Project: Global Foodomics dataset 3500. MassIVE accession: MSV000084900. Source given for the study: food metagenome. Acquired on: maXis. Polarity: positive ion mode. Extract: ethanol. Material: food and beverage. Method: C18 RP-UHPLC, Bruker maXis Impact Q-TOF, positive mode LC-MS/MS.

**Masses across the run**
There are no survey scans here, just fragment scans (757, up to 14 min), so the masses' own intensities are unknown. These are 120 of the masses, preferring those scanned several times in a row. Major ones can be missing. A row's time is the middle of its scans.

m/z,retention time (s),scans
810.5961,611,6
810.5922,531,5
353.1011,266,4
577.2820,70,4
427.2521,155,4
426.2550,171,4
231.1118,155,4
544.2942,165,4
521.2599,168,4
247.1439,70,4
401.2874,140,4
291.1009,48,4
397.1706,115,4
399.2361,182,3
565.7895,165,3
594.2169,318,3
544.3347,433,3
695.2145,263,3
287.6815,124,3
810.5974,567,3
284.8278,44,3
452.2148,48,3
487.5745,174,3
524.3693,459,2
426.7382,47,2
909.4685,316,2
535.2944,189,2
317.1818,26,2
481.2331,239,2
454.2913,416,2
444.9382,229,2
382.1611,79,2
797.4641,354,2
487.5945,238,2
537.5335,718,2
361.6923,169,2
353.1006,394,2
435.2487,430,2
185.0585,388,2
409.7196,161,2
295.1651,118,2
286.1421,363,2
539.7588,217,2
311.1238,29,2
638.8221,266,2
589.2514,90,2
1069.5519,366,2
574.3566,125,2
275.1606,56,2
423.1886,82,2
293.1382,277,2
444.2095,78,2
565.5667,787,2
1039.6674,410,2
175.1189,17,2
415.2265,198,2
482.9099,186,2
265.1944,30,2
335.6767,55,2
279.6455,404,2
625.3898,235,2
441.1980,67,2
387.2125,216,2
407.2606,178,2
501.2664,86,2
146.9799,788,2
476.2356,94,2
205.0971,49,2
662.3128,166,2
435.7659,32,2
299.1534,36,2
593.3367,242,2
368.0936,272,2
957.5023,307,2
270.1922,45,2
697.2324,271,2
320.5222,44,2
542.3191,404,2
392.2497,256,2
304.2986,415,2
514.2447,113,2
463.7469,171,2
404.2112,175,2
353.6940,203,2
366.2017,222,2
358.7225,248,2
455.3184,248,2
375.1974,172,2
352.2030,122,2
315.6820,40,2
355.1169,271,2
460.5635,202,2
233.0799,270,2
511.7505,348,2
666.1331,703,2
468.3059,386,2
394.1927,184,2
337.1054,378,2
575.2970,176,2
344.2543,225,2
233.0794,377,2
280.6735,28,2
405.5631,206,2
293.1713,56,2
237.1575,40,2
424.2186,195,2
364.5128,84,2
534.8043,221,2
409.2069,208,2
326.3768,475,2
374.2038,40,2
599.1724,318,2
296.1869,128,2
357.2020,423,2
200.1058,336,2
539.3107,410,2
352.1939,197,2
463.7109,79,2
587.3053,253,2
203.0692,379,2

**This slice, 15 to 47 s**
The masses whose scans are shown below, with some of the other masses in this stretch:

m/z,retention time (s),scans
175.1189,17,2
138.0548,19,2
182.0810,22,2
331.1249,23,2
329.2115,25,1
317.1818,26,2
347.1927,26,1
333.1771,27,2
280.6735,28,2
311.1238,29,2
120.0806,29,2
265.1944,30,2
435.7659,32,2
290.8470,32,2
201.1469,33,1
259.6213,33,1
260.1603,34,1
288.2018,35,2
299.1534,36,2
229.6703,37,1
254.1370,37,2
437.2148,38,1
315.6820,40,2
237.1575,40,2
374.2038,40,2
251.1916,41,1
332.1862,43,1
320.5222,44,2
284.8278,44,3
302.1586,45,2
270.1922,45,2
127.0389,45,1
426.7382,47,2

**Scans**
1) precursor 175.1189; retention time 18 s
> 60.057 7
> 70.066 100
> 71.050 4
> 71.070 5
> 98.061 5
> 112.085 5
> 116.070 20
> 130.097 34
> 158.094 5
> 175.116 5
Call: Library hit: Arginine; C6H14N4O2; [M+H]+; N=C(N)NCCCC(N)C(=O)O.
Annotated peaks:
  70.066: C4H8N+
  71.050: C4H7O+
  116.070: C5H10NO2+ (*CCCC(N)C(=O)O)
  130.097: C5H12N3O+
  158.094: C6H12N3O2+

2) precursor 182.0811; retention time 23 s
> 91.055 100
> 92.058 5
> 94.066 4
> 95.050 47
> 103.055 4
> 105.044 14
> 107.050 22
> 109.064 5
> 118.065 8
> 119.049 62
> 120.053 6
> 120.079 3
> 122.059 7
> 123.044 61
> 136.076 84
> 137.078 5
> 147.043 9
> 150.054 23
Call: Putatively Tyrosine (C9H11NO3, [M+H]+): NC(Cc1ccc(O)cc1)C(=O)O.
Annotated peaks:
  91.055: C7H7+ benzyl/tropylium
  95.050: C6H7O+ (*c1ccc(O)cc1)
  103.055: C8H7+
  107.050: C7H7O+ hydroxybenzyl
  109.064: C7H9O+ (*Cc1ccc(O)cc1)
  118.065: C8H8N+
  119.049: C8H7O+
  123.044: C7H7O2+
  136.076: C8H10NO+ tyrosine immonium
  147.043: C9H7O2+

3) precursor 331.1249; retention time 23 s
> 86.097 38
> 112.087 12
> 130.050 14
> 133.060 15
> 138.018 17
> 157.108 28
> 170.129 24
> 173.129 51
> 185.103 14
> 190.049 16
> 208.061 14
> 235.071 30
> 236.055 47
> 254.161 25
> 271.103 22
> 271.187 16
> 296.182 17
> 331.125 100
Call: Ion formula probably C12H19N4O7+. This scan alone may not settle the call. Confidence 0.87.
Annotated peaks:
  86.097: C5H12N+
  112.087: C5H10N3+
  130.050: C5H8NO3+
  133.060: C4H9N2O3+
  138.018: C6H4NO3+
  157.108: C6H13N4O+
  170.129: C8H16N3O+
  173.129: C8H17N2O2+
  185.103: C7H13N4O2+
  190.049: C10H8NO3+
  208.061: C10H10NO4+
  235.071: C11H11N2O4+
  236.055: C11H10NO5+
  271.103: C10H15N4O5+
  331.125: C12H19N4O7+ precursor

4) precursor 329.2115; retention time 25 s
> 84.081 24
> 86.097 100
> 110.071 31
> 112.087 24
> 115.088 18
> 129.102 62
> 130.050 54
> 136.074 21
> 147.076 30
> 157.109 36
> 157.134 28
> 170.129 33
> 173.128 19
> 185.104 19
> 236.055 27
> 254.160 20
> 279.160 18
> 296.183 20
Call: Fragments with one fitting formula: 115.088 C5H11N2O+, 86.097 C5H12N+, 84.081 C5H10N+. Often a marker: 86.097 (leucine or isoleucine immonium), 84.081 (lysine or pipecolate immonium); isomers are possible.

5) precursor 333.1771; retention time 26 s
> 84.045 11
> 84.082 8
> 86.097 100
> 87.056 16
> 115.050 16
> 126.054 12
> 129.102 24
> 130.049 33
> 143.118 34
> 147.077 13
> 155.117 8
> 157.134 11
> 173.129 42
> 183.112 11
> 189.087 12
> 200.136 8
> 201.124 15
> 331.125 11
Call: Fragments with one fitting formula: 87.056 C3H7N2O+, 86.097 C5H12N+, 84.082 C5H10N+. Often a marker: 86.097 (leucine or isoleucine immonium); isomers are possible.

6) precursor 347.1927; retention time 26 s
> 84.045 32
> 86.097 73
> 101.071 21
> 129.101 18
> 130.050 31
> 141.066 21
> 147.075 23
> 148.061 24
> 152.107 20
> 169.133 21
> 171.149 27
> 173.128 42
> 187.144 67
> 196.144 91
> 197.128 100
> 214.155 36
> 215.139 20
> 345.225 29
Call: Ion formula probably C14H27N4O6+. This ion alone may not settle the call. Confidence 0.78.
Annotated peaks:
  84.045: C4H6NO+
  86.097: C5H12N+
  101.071: C4H9N2O+
  130.050: C5H8NO3+
  141.066: C6H9N2O2+
  147.075: C5H11N2O3+
  148.061: C5H10NO4+
  152.107: C9H14NO+
  169.133: C9H17N2O+
  171.149: C9H19N2O+
  173.128: C8H17N2O2+
  187.144: C9H19N2O2+
  196.144: C10H18N3O+
  197.128: C10H17N2O2+
  214.155: C10H20N3O2+
  215.139: C10H19N2O3+

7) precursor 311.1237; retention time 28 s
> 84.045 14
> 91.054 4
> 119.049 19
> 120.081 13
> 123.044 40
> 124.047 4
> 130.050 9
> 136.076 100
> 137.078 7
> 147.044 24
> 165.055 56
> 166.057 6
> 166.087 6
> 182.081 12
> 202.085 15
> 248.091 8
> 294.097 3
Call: [M+H]+ of Glutamyltyrosine (C14H18N2O6); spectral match. O=C(O)C(Cc1ccc(O)cc1)NC(=O)CCC(N)C(=O)O.
Annotated peaks:
  84.045: C4H6NO+
  91.054: C7H7+ benzyl/tropylium
  119.049: C8H7O+
  123.044: C7H7O2+
  130.050: C5H8NO3+ (*C(=O)CCC(N)C(=O)O)
  136.076: C8H10NO+ tyrosine immonium
  147.044: C9H7O2+
  165.055: C9H9O3+ (*C(Cc1ccc(O)cc1)C(=O)O)
  182.081: C9H12NO3+ (*NC(Cc1ccc(O)cc1)C(=O)O)
  202.085: C12H12NO2+
  248.091: C13H14NO4+
  294.097: C14H16NO6+

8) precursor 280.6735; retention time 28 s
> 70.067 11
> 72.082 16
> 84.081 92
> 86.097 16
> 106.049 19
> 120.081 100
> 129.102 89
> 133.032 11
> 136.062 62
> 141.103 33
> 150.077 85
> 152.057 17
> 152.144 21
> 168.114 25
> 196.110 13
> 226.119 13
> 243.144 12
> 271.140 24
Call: Fragments with one fitting formula: 72.082 C4H10N+, 70.067 C4H8N+.

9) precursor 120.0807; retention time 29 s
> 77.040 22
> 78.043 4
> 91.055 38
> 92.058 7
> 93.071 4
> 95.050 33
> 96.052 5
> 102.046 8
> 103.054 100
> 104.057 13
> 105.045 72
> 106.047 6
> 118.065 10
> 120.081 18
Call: The ion is C8H10N+. Confidence 1.00.
Annotated peaks:
  77.040: C6H5+
  91.055: C7H7+
  103.054: C8H7+

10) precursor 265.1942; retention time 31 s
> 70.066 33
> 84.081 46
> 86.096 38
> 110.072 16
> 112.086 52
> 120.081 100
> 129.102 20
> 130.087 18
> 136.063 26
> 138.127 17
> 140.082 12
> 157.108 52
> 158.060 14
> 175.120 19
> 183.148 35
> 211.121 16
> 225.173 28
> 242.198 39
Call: Fragments with one fitting formula: 86.096 C5H12N+, 84.081 C5H10N+, 70.066 C4H8N+. Often a marker: 86.096 (leucine or isoleucine immonium), 84.081 (lysine or pipecolate immonium), 70.066 (proline immonium); isomers are possible.

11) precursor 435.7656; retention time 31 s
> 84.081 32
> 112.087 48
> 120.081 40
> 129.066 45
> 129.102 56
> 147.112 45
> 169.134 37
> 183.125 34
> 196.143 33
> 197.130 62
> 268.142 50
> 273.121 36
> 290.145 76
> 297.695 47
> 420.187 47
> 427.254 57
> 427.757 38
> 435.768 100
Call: Fragments with one fitting formula: 84.081 C5H10N+. Often a marker: 84.081 (lysine or pipecolate immonium); isomers are possible.

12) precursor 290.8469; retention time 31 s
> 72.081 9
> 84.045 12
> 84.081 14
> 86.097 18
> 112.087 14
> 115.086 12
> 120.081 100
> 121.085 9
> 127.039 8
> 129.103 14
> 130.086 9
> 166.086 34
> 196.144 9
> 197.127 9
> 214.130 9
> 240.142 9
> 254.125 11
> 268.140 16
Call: Fragments with one fitting formula: 86.097 C5H12N+, 84.081 C5H10N+, 72.081 C4H10N+. Often a marker: 86.097 (leucine or isoleucine immonium); isomers are possible.

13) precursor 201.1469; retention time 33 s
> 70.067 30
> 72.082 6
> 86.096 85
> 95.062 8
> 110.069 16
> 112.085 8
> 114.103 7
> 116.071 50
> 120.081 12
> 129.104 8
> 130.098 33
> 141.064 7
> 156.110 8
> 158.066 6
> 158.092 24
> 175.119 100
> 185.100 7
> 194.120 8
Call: No confident match or formula.

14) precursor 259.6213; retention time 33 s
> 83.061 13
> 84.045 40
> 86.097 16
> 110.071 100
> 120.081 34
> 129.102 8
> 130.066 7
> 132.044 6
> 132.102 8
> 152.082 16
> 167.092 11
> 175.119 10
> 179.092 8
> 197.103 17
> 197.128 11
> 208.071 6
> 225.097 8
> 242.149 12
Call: Not annotated.

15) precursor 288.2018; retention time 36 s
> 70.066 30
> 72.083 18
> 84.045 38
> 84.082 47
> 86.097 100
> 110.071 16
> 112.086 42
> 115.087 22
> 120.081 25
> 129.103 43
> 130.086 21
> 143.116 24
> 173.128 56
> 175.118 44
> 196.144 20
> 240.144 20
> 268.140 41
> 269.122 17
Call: Ion formula probably C12H26N5O3+. Confidence 0.57.
Structure candidates for C12H25N5O3 [M+H]+, most likely first:
  isoleucylarginine, CCC(C)C(N)C(=O)NC(CCCN=C(N)N)C(=O)O: 0.15
  LR dipeptide, CC(C)CC(N)C(=O)NC(CCCN=C(N)N)C(=O)O: 0.10
  not listed: 0.75
Annotated peaks:
  70.066: C4H8N+
  84.045: C4H6NO+
  84.082: C5H10N+
  86.097: C5H12N+
  110.071: C5H8N3+
  112.086: C5H10N3+
  115.087: C5H11N2O+
  130.086: C6H12NO2+
  173.128: C8H17N2O2+
  175.118: C6H15N4O2+
  196.144: C10H18N3O+
  240.144: C10H18N5O2+

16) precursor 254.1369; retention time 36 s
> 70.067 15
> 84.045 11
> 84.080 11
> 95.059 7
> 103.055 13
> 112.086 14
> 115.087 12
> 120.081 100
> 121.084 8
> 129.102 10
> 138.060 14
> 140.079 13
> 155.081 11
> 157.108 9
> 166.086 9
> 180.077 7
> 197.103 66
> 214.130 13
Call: Ion formula probably C13H20NO4+. This scan alone may not settle the call. Confidence 0.86.
Annotated peaks:
  84.045: C4H6NO+
  84.080: C5H10N+
  103.055: C8H7+
  166.086: C9H12NO2+

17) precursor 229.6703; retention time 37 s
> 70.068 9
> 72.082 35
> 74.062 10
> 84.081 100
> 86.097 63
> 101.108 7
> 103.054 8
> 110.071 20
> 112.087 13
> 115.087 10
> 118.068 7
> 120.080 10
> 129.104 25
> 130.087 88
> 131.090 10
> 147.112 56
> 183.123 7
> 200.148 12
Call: Unassigned.

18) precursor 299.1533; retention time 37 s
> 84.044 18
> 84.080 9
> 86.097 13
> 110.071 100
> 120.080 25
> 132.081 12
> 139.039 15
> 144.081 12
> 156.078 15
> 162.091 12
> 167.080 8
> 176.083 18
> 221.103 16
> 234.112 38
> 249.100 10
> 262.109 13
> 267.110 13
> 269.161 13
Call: Fragments with one fitting formula: 86.097 C5H12N+, 84.080 C5H10N+.

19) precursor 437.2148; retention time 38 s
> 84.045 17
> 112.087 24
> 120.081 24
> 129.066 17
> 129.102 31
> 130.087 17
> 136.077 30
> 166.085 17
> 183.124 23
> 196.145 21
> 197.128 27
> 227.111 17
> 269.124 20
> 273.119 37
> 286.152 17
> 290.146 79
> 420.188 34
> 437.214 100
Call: Precursor loses NH3 to 420.188. Fragments with one fitting formula: 84.045 C4H6NO+. Often a marker: 84.045 (glutamate or glutamine fragment); isomers are possible. Tentative formulas, best first: C18H33N2O10+, score 0.09.

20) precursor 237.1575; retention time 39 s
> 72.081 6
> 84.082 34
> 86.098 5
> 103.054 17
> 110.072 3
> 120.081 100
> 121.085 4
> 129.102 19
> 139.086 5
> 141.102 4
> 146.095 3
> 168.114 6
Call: Fragments with one fitting formula: 84.082 C5H10N+, 72.081 C4H10N+. Often a marker: 84.082 (lysine or pipecolate immonium); isomers are possible. Tentative formulas, best first: C13H21N2O2+, score 0.25.

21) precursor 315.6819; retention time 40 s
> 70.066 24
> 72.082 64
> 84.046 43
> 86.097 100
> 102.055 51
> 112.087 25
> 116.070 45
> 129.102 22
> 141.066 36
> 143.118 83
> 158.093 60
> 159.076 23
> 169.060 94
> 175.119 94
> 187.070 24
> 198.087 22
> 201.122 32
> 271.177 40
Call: Fragments with one fitting formula: 102.055 C4H8NO2+, 86.097 C5H12N+, 84.046 C4H6NO+, 72.082 C4H10N+, 70.066 C4H8N+. Often a marker: 86.097 (leucine or isoleucine immonium), 84.046 (glutamate or glutamine fragment), 70.066 (proline immonium); isomers are possible.

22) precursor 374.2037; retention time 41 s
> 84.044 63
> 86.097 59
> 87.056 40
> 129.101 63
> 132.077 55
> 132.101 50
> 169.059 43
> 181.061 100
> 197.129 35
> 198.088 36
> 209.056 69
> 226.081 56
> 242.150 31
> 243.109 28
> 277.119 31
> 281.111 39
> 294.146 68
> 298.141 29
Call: Ion C15H28N5O6+, likely [M+H]+ of C15H27N5O6; structure open. This scan alone may not settle the call. Confidence 0.92.
Structure candidates for C15H27N5O6 [M+H]+, most likely first:
  Asn-Gln-Leu, CC(C)CC(NC(=O)C(CCC(N)=O)NC(=O)C(N)CC(N)=O)C(=O)O: 0.27
  Asn-Gln-Ile, CCC(C)C(NC(=O)C(CCC(N)=O)NC(=O)C(N)CC(N)=O)C(=O)O: 0.09
  not listed: 0.64
Annotated peaks:
  84.044: C4H6NO+
  86.097: C5H12N+
  87.056: C3H7N2O+
  132.077: C4H10N3O2+
  132.101: C6H14NO2+
  181.061: C8H9N2O3+
  197.129: C10H17N2O2+
  198.088: C8H12N3O3+
  226.081: C9H12N3O4+
  242.150: C11H20N3O3+
  243.109: C9H15N4O4+
  277.119: C14H17N2O4+
  281.111: C13H17N2O5+
  294.146: C14H20N3O4+
  298.141: C13H20N3O5+

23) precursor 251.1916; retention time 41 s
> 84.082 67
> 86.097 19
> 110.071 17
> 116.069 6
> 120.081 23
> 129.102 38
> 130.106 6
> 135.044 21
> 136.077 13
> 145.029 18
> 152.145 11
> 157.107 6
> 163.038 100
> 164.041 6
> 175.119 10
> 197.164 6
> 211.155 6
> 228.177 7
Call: Fragments with one fitting formula: 86.097 C5H12N+. Often a marker: 86.097 (leucine or isoleucine immonium); isomers are possible.

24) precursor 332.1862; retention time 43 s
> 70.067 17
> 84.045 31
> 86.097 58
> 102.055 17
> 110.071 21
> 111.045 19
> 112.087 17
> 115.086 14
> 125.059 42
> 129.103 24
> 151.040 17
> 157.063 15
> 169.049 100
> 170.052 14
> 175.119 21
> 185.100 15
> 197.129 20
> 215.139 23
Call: Fragments with one fitting formula: 115.086 C5H11N2O+, 102.055 C4H8NO2+, 86.097 C5H12N+, 70.067 C4H8N+. Often a marker: 86.097 (leucine or isoleucine immonium), 70.067 (proline immonium); isomers are possible.

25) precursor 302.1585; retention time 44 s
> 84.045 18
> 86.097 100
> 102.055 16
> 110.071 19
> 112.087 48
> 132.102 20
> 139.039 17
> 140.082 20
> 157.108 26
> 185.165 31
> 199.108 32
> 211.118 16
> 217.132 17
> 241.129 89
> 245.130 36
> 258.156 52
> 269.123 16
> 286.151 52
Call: Ion formula probably C14H24NO6+. This ion alone may not settle the call. Confidence 0.63.
Annotated peaks:
  84.045: C4H6NO+
  86.097: C5H12N+
  102.055: C4H8NO2+
  132.102: C6H14NO2+
  139.039: C7H7O3+
  211.118: C8H19O6+

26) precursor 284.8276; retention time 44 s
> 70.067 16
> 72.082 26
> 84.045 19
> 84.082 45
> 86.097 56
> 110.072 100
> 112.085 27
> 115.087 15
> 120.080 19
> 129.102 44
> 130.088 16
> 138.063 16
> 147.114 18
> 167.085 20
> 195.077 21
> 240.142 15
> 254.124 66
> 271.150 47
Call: Fragments with one fitting formula: 84.082 C5H10N+, 84.045 C4H6NO+, 72.082 C4H10N+. Often a marker: 84.082 (lysine or pipecolate immonium), 84.045 (glutamate or glutamine fragment); isomers are possible.

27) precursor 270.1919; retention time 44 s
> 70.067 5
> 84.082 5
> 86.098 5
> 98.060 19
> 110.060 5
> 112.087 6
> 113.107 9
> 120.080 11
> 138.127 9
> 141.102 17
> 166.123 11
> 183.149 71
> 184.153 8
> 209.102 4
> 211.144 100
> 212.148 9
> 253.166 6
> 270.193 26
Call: Ion C12H24N5O2+, likely [M+H]+ of C12H23N5O2; structure open. Confidence 0.95. Likely class: Carboxylic acids and derivatives.
Structure candidates for C12H23N5O2 [M+H]+, most likely first:
  cyclo(L-Leu-Arg), CC(C)CC1NC(=O)C(CCCNC(=N)N)NC1=O: 0.44
  CCC(C)C1NC(=O)C(CCCNC(=N)N)NC1=O (in silico): 0.07
  not listed: 0.49
Annotated peaks:
  70.067: C4H8N+
  84.082: C5H10N+
  86.098: C5H12N+
  98.060: C5H8NO+
  110.060: C6H8NO+
  112.087: C5H10N3+
  113.107: C6H13N2+
  138.127: C9H16N+
  141.102: C7H13N2O+
  166.123: C10H16NO+
  183.149: C10H19N2O+
  211.144: C11H19N2O2+
  253.166: C12H21N4O2+
  270.193: C12H24N5O2+ precursor

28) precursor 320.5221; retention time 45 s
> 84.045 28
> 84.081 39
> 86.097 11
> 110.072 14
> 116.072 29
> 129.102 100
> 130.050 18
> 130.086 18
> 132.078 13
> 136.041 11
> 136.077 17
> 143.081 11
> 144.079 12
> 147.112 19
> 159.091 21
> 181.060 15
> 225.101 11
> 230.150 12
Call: Fragments with one fitting formula: 116.072 C5H10NO2+, 86.097 C5H12N+, 84.081 C5H10N+, 84.045 C4H6NO+. Often a marker: 84.081 (lysine or pipecolate immonium), 84.045 (glutamate or glutamine fragment); isomers are possible.

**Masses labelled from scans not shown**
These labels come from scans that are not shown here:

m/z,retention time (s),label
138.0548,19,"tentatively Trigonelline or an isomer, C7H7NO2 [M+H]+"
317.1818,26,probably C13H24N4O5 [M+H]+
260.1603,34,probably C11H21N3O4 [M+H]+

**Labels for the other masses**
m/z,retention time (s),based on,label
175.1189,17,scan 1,"putatively Arginine, C6H14N4O2 [M+H]+"
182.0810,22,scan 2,"putatively Tyrosine, C9H11NO3 [M+H]+"
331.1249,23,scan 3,tentatively C12H19N4O7+
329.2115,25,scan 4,no label
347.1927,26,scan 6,tentatively C14H27N4O6+
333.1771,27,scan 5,no label
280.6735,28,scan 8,no label
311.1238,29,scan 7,"putatively Glutamyltyrosine, C14H18N2O6 [M+H]+"
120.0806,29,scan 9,C8H10N+
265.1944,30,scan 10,no label
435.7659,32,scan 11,no label
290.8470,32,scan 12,no label
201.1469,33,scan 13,no label
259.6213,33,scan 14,no label
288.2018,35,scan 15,tentatively C12H26N5O3+
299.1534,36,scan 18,no label
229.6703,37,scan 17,no label
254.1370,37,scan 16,tentatively C13H20NO4+
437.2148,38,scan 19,no label
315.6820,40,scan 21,no label
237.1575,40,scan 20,no label
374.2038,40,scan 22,probably C15H27N5O6 [M+H]+
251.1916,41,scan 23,no label
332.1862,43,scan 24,no label
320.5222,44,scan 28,no label
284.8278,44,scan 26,no label
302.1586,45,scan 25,tentatively C14H24NO6+
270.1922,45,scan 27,probably C12H23N5O2 [M+H]+
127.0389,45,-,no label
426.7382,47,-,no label